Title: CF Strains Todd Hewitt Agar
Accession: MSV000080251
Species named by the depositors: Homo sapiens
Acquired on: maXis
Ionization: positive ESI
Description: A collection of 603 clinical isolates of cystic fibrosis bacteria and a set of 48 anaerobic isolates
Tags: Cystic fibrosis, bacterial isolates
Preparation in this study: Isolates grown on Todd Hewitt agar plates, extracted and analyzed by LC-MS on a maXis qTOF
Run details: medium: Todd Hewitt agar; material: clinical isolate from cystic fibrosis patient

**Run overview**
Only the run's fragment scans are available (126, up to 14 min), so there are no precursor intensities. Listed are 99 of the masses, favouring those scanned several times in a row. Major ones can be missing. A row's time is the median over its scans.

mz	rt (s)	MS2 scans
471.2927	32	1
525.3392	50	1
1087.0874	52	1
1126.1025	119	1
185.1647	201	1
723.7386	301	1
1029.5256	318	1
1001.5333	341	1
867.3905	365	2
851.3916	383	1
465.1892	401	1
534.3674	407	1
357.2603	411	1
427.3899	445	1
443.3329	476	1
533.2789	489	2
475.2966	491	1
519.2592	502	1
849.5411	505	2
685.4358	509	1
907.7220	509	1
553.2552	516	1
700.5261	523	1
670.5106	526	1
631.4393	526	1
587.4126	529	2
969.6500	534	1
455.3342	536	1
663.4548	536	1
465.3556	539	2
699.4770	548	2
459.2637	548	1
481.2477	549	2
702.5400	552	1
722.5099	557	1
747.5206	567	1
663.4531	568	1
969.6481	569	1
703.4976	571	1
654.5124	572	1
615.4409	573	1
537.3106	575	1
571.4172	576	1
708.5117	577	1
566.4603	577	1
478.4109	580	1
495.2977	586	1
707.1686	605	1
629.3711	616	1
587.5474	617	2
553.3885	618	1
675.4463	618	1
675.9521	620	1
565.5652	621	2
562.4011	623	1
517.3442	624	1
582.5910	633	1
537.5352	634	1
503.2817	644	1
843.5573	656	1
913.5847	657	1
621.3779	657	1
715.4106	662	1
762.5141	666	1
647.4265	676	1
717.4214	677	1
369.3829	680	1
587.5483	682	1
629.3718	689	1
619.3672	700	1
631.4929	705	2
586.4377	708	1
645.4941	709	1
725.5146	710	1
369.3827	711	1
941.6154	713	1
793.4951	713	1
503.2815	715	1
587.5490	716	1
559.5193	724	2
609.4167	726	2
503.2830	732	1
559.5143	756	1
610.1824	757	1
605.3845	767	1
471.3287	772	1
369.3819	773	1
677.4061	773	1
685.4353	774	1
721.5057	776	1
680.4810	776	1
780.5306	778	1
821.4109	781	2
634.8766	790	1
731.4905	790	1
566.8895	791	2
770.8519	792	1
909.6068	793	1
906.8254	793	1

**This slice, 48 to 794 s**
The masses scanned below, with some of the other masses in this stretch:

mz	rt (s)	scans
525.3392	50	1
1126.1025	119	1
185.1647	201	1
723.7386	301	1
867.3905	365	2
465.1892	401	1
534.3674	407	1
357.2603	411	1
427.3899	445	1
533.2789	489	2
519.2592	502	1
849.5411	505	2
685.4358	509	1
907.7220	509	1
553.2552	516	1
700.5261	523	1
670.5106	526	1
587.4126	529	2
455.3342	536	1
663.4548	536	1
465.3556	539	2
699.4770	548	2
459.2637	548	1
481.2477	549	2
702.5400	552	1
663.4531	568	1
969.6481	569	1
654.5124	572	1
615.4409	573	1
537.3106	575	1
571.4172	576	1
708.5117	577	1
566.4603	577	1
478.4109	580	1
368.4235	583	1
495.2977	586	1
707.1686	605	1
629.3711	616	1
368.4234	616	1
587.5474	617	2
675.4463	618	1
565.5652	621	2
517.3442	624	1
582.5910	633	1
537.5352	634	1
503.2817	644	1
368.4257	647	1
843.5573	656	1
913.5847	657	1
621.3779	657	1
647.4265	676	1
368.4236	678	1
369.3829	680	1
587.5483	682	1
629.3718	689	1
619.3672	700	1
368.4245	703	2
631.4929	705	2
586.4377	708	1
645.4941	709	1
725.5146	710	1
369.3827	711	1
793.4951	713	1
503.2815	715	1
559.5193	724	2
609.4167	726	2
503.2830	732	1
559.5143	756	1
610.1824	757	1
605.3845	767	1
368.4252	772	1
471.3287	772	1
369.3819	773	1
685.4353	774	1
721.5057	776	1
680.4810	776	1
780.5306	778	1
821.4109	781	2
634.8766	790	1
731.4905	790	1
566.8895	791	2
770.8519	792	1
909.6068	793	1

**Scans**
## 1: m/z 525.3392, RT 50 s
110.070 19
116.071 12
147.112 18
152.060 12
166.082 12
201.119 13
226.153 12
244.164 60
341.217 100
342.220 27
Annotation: Small ions: 147.112 C6H15N2O2+, 116.071 C5H10NO2+.

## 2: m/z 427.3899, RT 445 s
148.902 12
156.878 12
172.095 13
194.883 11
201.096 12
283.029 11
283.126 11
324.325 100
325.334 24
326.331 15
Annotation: Tentative composition C25H51N2O3+.
Assigned peaks:
324.325 C21H42NO+
Possible structures for C25H50N2O3 [M+H]+ (probability):
carboxymethyl-dimethyl-[3-(octadecanoylamino)propyl]azanium, CCCCCCCCCCCCCCCCCC(=O)NCCC[N+](C)(C)CC(=O)[O-], p=0.38
CC(C)CCCCCCCCCCCCCCC(=O)NCCC[N+](C)(C)CC(=O)[O-], p=0.05
something else, p=0.57

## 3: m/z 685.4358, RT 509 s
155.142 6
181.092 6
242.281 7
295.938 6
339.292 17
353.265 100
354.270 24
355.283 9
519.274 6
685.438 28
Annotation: Tentative composition C42H63NaO4P+. Another ion of the same compound would help confirm this.

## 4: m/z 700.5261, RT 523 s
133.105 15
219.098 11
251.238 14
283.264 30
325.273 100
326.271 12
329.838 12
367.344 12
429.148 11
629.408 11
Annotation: Probably PA O-36:4, C39H71O7P, as [M+NH4]+.
Assigned peaks:
251.238 C17H31O+
283.264 C18H35O2+
325.273 C20H37O3+

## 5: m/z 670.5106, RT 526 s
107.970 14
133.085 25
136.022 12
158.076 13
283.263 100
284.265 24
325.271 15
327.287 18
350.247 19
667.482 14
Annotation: Unknown.

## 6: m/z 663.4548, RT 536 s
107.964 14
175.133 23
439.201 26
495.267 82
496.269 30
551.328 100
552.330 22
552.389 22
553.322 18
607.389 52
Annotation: Likely formula C42H63O4P ([M+H]+, ion C42H64O4P+). Class: Organic phosphoric acids and derivatives.
Assigned peaks:
439.201 C26H32O4P+
495.267 C30H40O4P+
551.328 C34H48O4P+
607.389 C38H56O4P+
Possible structures for C42H63O4P [M+H]+ (probability):
Tris(2,4-di-tert-butylphenyl)phosphate, CC(C)(C)c1ccc(OP(=O)(Oc2ccc(C(C)(C)C)cc2C(C)(C)C)Oc2ccc(C(C)(C)C)cc2C(C)(C)C)c(C(C)(C)C)c1, p=0.21
tris(2,6-ditert-butylphenyl) phosphate, CC(C)(C)c1cccc(C(C)(C)C)c1OP(=O)(Oc1c(C(C)(C)C)cccc1C(C)(C)C)Oc1c(C(C)(C)C)cccc1C(C)(C)C, p=0.05
tris(2,5-ditert-butylphenyl) phosphate, CC(C)(C)c1ccc(C(C)(C)C)c(OP(=O)(Oc2cc(C(C)(C)C)ccc2C(C)(C)C)Oc2cc(C(C)(C)C)ccc2C(C)(C)C)c1, p=0.03
something else, p=0.71

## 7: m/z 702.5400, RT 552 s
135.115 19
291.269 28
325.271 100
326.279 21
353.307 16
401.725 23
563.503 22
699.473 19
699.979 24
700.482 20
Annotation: Not annotated.

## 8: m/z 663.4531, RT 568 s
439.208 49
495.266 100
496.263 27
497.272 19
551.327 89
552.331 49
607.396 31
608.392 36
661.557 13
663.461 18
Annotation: Tentatively Tris(2,4-di-tert-butylphenyl)phosphate, CC(C)(C)c1ccc(OP(=O)(Oc2ccc(C(C)(C)C)cc2C(C)(C)C)Oc2ccc(C(C)(C)C)cc2C(C)(C)C)c(C(C)(C)C)c1 (C42H63O4P, [M+H]+). Class: Organic phosphoric acids and derivatives.
Assigned peaks:
495.266 C30H40O4P+
551.327 C34H48O4P+
Possible structures for C42H63O4P [M+H]+ (probability):
Tris(2,4-di-tert-butylphenyl)phosphate, CC(C)(C)c1ccc(OP(=O)(Oc2ccc(C(C)(C)C)cc2C(C)(C)C)Oc2ccc(C(C)(C)C)cc2C(C)(C)C)c(C(C)(C)C)c1, p=0.60
something else, p=0.40

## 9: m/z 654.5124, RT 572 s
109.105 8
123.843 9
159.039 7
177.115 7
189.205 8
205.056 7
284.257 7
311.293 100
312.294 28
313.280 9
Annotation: Likely formula C34H68O10 ([M+NH4]+, ion C34H72NO10+).
Assigned peaks:
284.257 C17H34NO2+
311.293 C20H39O2+
Possible structures for C34H68O10 [M+NH4]+ (probability):
CCCCCCCCCCCCCCCCCC(=O)OCCOCCOCCOCCOCCOCCOCCOCCO, p=0.48
CC(C)CCCCCCCCCCCCCCC(=O)OCCOCCOCCOCCOCCOCCOCCOCCO, p=0.05
something else, p=0.47

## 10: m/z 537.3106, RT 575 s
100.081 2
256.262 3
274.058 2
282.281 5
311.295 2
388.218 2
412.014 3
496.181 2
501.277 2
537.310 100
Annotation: Tentative composition C31H47NaO4P+. Another ion of the same compound would help confirm this.

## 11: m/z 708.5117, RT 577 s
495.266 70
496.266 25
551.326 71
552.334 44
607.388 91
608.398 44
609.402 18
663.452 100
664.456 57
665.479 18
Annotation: Mass differences fit C2H7N to 663.452. Candidate ion formulas, none certain: C37H76NO7P2+, score 0.09.

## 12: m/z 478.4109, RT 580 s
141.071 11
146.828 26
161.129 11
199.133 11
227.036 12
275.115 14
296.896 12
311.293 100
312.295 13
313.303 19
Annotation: Likely formula C26H52O6 ([M+NH4]+, ion C26H56NO6+). Much of the strong signal is not assigned to this ion.

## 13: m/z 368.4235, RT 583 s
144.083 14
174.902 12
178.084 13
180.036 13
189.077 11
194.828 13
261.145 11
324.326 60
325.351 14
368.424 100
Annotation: Tentative composition C25H54N+. This scan alone may not settle the call. Much of the strong signal is not assigned to this ion.

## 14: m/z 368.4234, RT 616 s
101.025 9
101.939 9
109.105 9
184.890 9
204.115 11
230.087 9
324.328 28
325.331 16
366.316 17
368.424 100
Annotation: Tentative composition C25H54N+. This scan alone may not settle the call.

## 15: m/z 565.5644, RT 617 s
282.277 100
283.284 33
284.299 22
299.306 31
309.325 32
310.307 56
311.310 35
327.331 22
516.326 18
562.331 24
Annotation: Composition C36H73N2O2+; not identified further. This scan alone may not settle the call. Much of the strong signal is not assigned to this ion.

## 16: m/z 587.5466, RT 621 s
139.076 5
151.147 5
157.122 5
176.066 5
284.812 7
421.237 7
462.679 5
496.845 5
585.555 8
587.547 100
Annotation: Tentative composition C36H72N2NaO2+. Another ion of the same compound would help confirm this.

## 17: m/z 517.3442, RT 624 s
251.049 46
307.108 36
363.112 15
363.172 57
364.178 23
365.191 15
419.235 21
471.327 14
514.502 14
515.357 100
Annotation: Composition C31H50O4P+; not identified further. This scan alone may not settle the call. Much of the strong signal is not assigned to this ion.

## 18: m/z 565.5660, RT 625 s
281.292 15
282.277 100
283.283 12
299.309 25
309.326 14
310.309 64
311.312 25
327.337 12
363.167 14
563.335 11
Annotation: Tentative composition C36H73N2O2+.
Assigned peaks:
281.292 C18H37N2+
282.277 C18H36NO+
309.326 C20H41N2+
310.309 C20H40NO+
327.337 C20H43N2O+
Possible structures for C36H72N2O2 [M+H]+ (probability):
N-[2-(hexadecanoylamino)ethyl]octadecanamide, CCCCCCCCCCCCCCCCCC(=O)NCCNC(=O)CCCCCCCCCCCCCCC, p=0.37
N-[4-(hexadecanoylamino)butyl]hexadecanamide, CCCCCCCCCCCCCCCC(=O)NCCCCNC(=O)CCCCCCCCCCCCCCC, p=0.05
something else, p=0.58

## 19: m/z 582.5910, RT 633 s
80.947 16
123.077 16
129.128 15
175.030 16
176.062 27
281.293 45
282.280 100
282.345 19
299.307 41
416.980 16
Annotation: Tentative composition C36H76N3O2+. Another ion of the same compound would help confirm this.

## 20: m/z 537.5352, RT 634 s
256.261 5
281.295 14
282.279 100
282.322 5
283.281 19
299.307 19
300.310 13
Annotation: Likely formula C34H68N2O2 ([M+H]+, ion C34H69N2O2+). This scan alone may not settle the call.
Assigned peaks:
256.261 C16H34NO+
281.295 C18H37N2+
282.279 C18H36NO+
299.307 C18H39N2O+
Possible structures for C34H68N2O2 [M+H]+ (probability):
N-[2-(hexadecanoylamino)ethyl]hexadecanamide, CCCCCCCCCCCCCCCC(=O)NCCNC(=O)CCCCCCCCCCCCCCC, p=0.28
2-hexyl-N-[2-(2-hexyldecanoylamino)ethyl]decanamide, CCCCCCCCC(CCCCCC)C(=O)NCCNC(=O)C(CCCCCC)CCCCCCCC, p=0.03
something else, p=0.69

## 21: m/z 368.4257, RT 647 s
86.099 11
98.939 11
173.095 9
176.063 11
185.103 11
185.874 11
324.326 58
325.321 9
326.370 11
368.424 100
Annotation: Composition C25H54N+; not identified further. This scan alone may not settle the call. Much of the strong signal is not assigned to this ion.

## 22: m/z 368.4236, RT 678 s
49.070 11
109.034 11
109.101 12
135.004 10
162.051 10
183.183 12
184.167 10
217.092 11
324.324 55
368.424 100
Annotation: Tentative composition C25H54N+. This scan alone may not settle the call.

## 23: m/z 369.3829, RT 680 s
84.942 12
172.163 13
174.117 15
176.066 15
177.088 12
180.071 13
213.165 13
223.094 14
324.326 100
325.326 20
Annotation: Tentative composition C23H49N2O+.

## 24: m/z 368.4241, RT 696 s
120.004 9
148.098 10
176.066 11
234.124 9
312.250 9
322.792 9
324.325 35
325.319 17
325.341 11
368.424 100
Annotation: Tentative composition C25H54N+. This scan alone may not settle the call.

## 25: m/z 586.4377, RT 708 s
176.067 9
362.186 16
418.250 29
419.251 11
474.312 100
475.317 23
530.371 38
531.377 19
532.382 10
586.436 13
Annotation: Likely formula C36H60NO3P ([M+H]+, ion C36H61NO3P+). Class: Benzene and substituted derivatives. This scan alone may not settle the call.
Assigned peaks:
362.186 C20H29NO3P+
418.250 C24H37NO3P+
474.312 C28H45NO3P+
530.371 C32H53NO3P+
586.436 C36H61NO3P+ precursor
Possible structures for C36H60NO3P [M+H]+ (probability):
CCCCN(CCCC)P(=O)(Oc1ccc(C(C)(C)C)cc1C(C)(C)C)Oc1ccc(C(C)(C)C)cc1C(C)(C)C (in silico), p=0.09
CC(C)(C)c1cc(C(C)(C)C)c(OP(N)(=O)Oc2c(C(C)(C)C)cc(C(C)(C)C)cc2C(C)(C)C)c(C(C)(C)C)c1 (in silico), p=0.03
something else, p=0.88

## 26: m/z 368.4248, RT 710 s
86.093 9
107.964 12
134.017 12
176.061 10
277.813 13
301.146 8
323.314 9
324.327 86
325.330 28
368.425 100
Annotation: Tentative composition C25H54N+. This scan alone may not settle the call. Much of the strong signal is not assigned to this ion.

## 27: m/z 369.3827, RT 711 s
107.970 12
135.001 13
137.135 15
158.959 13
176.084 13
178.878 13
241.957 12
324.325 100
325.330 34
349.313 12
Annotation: Tentative composition C23H49N2O+.

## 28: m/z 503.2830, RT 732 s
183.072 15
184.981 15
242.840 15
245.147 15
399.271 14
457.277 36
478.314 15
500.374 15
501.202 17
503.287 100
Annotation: Mass differences fit CH2O2 to 457.277.

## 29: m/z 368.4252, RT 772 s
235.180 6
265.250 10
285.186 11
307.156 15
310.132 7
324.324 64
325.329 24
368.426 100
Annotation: Tentative composition C25H54N+. Much of the strong signal is not assigned to this ion.

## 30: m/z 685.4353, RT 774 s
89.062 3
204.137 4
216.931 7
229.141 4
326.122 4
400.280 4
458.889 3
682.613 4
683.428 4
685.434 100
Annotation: Composition C42H63NaO4P+; not identified further. Another ion of the same compound would help confirm this.

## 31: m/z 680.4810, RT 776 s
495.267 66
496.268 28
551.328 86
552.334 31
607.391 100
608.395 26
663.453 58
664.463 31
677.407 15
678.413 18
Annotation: [M+NH4]+ of C42H63O4P; probably Tris(2,4-di-tert-butylphenyl)phosphate, CC(C)(C)c1ccc(OP(=O)(Oc2ccc(C(C)(C)C)cc2C(C)(C)C)Oc2ccc(C(C)(C)C)cc2C(C)(C)C)c(C(C)(C)C)c1 or a near isomer. Class: Organic phosphoric acids and derivatives.
Assigned peaks:
495.267 C30H40O4P+
551.328 C34H48O4P+
607.391 C38H56O4P+
663.453 C42H64O4P+
Possible structures for C42H63O4P [M+NH4]+ (probability):
Tris(2,4-di-tert-butylphenyl)phosphate, CC(C)(C)c1ccc(OP(=O)(Oc2ccc(C(C)(C)C)cc2C(C)(C)C)Oc2ccc(C(C)(C)C)cc2C(C)(C)C)c(C(C)(C)C)c1, p=0.42
something else, p=0.58

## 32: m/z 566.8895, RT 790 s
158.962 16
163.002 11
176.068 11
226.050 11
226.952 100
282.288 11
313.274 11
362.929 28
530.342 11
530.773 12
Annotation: Likely salt cluster ion. This scan alone may not settle the call.

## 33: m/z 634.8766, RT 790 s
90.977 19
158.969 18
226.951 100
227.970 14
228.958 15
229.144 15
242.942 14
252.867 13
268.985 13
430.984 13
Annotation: Likely salt cluster ion. This scan alone may not settle the call.

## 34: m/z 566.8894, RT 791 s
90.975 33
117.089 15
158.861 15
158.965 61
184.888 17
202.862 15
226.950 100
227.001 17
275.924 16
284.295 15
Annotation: Likely salt cluster ion. This scan alone may not settle the call.

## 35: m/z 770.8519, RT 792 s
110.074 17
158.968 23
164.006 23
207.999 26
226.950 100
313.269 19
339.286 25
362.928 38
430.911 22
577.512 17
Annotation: Likely salt cluster ion. This scan alone may not settle the call.

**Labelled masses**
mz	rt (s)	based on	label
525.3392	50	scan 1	unlabelled
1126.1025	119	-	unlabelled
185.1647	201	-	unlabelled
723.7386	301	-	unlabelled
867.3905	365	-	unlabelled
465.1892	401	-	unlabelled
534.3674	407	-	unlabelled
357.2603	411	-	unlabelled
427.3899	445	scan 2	tentatively C25H51N2O3+
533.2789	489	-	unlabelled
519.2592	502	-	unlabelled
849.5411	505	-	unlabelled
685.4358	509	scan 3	tentatively C42H63NaO4P+
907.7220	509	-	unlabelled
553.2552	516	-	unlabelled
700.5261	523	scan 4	likely PA O-36:4, C39H71O7P [M+NH4]+
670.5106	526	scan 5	unlabelled
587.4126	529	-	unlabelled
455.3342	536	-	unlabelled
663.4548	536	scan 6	probably C42H63O4P [M+H]+
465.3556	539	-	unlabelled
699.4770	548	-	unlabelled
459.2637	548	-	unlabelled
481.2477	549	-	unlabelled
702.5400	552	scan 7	unlabelled
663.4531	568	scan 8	tentatively Tris(2,4-di-tert-butylphenyl)phosphate, C42H63O4P [M+H]+, usually a lab contaminant
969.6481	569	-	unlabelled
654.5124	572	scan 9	probably C34H68O10 [M+NH4]+
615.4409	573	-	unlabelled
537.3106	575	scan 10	tentatively C31H47NaO4P+
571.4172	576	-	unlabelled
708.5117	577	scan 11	unlabelled
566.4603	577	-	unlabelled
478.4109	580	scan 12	probably C26H52O6 [M+NH4]+ (the spectrum may be mixed)
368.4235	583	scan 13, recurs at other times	tentatively C25H54N+ (the spectrum may be mixed) (perhaps background, or a peak's tail)
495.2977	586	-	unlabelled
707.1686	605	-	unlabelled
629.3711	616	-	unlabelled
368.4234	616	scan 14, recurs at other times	tentatively C25H54N+ (perhaps background, or a peak's tail)
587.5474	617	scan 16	tentatively C36H72N2NaO2+
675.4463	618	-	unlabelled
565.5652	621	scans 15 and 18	probably C36H73N2O2+ (the spectrum may be mixed)
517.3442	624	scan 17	probably C31H50O4P+ (the spectrum may be mixed)
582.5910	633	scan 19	tentatively C36H76N3O2+
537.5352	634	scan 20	probably C34H68N2O2 [M+H]+
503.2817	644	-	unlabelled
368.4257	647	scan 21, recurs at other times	probably C25H54N+ (the spectrum may be mixed) (perhaps background, or a peak's tail)
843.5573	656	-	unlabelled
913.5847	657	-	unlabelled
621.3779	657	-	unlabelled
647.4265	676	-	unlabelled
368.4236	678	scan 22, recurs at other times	tentatively C25H54N+ (perhaps background, or a peak's tail)
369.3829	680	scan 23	tentatively C23H49N2O+
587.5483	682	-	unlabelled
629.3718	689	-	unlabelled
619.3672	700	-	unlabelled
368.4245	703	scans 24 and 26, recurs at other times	tentatively C25H54N+ (perhaps background, or a peak's tail)
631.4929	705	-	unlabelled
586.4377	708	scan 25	probably C36H60NO3P [M+H]+
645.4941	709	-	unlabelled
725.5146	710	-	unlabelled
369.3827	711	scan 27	tentatively C23H49N2O+
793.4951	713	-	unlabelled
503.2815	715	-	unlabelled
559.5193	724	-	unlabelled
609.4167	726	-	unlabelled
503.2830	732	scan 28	unlabelled
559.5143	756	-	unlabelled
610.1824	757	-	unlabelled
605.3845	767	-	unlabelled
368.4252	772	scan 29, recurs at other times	tentatively C25H54N+ (the spectrum may be mixed) (perhaps background, or a peak's tail)
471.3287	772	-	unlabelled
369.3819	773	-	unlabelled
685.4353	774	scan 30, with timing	probably [M+Na]+ of the molecule that gives 680.4810 (likely Tris(2,4-di-tert-butylphenyl)phosphate or an isomer), usually a lab contaminant
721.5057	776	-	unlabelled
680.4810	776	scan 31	likely Tris(2,4-di-tert-butylphenyl)phosphate or an isomer, C42H63O4P [M+NH4]+, usually a lab contaminant
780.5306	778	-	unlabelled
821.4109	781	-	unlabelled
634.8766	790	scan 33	probably a salt cluster ion
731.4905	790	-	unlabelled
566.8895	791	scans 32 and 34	probably a salt cluster ion
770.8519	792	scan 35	probably a salt cluster ion
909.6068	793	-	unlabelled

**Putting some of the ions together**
- At 776 s, 2 masses probably come from one molecule, likely Tris(2,4-di-tert-butylphenyl)phosphate or an isomer (C42H63O4P), usually a lab contaminant: 680.4810 [M+NH4]+ and 685.4353 [M+Na]+.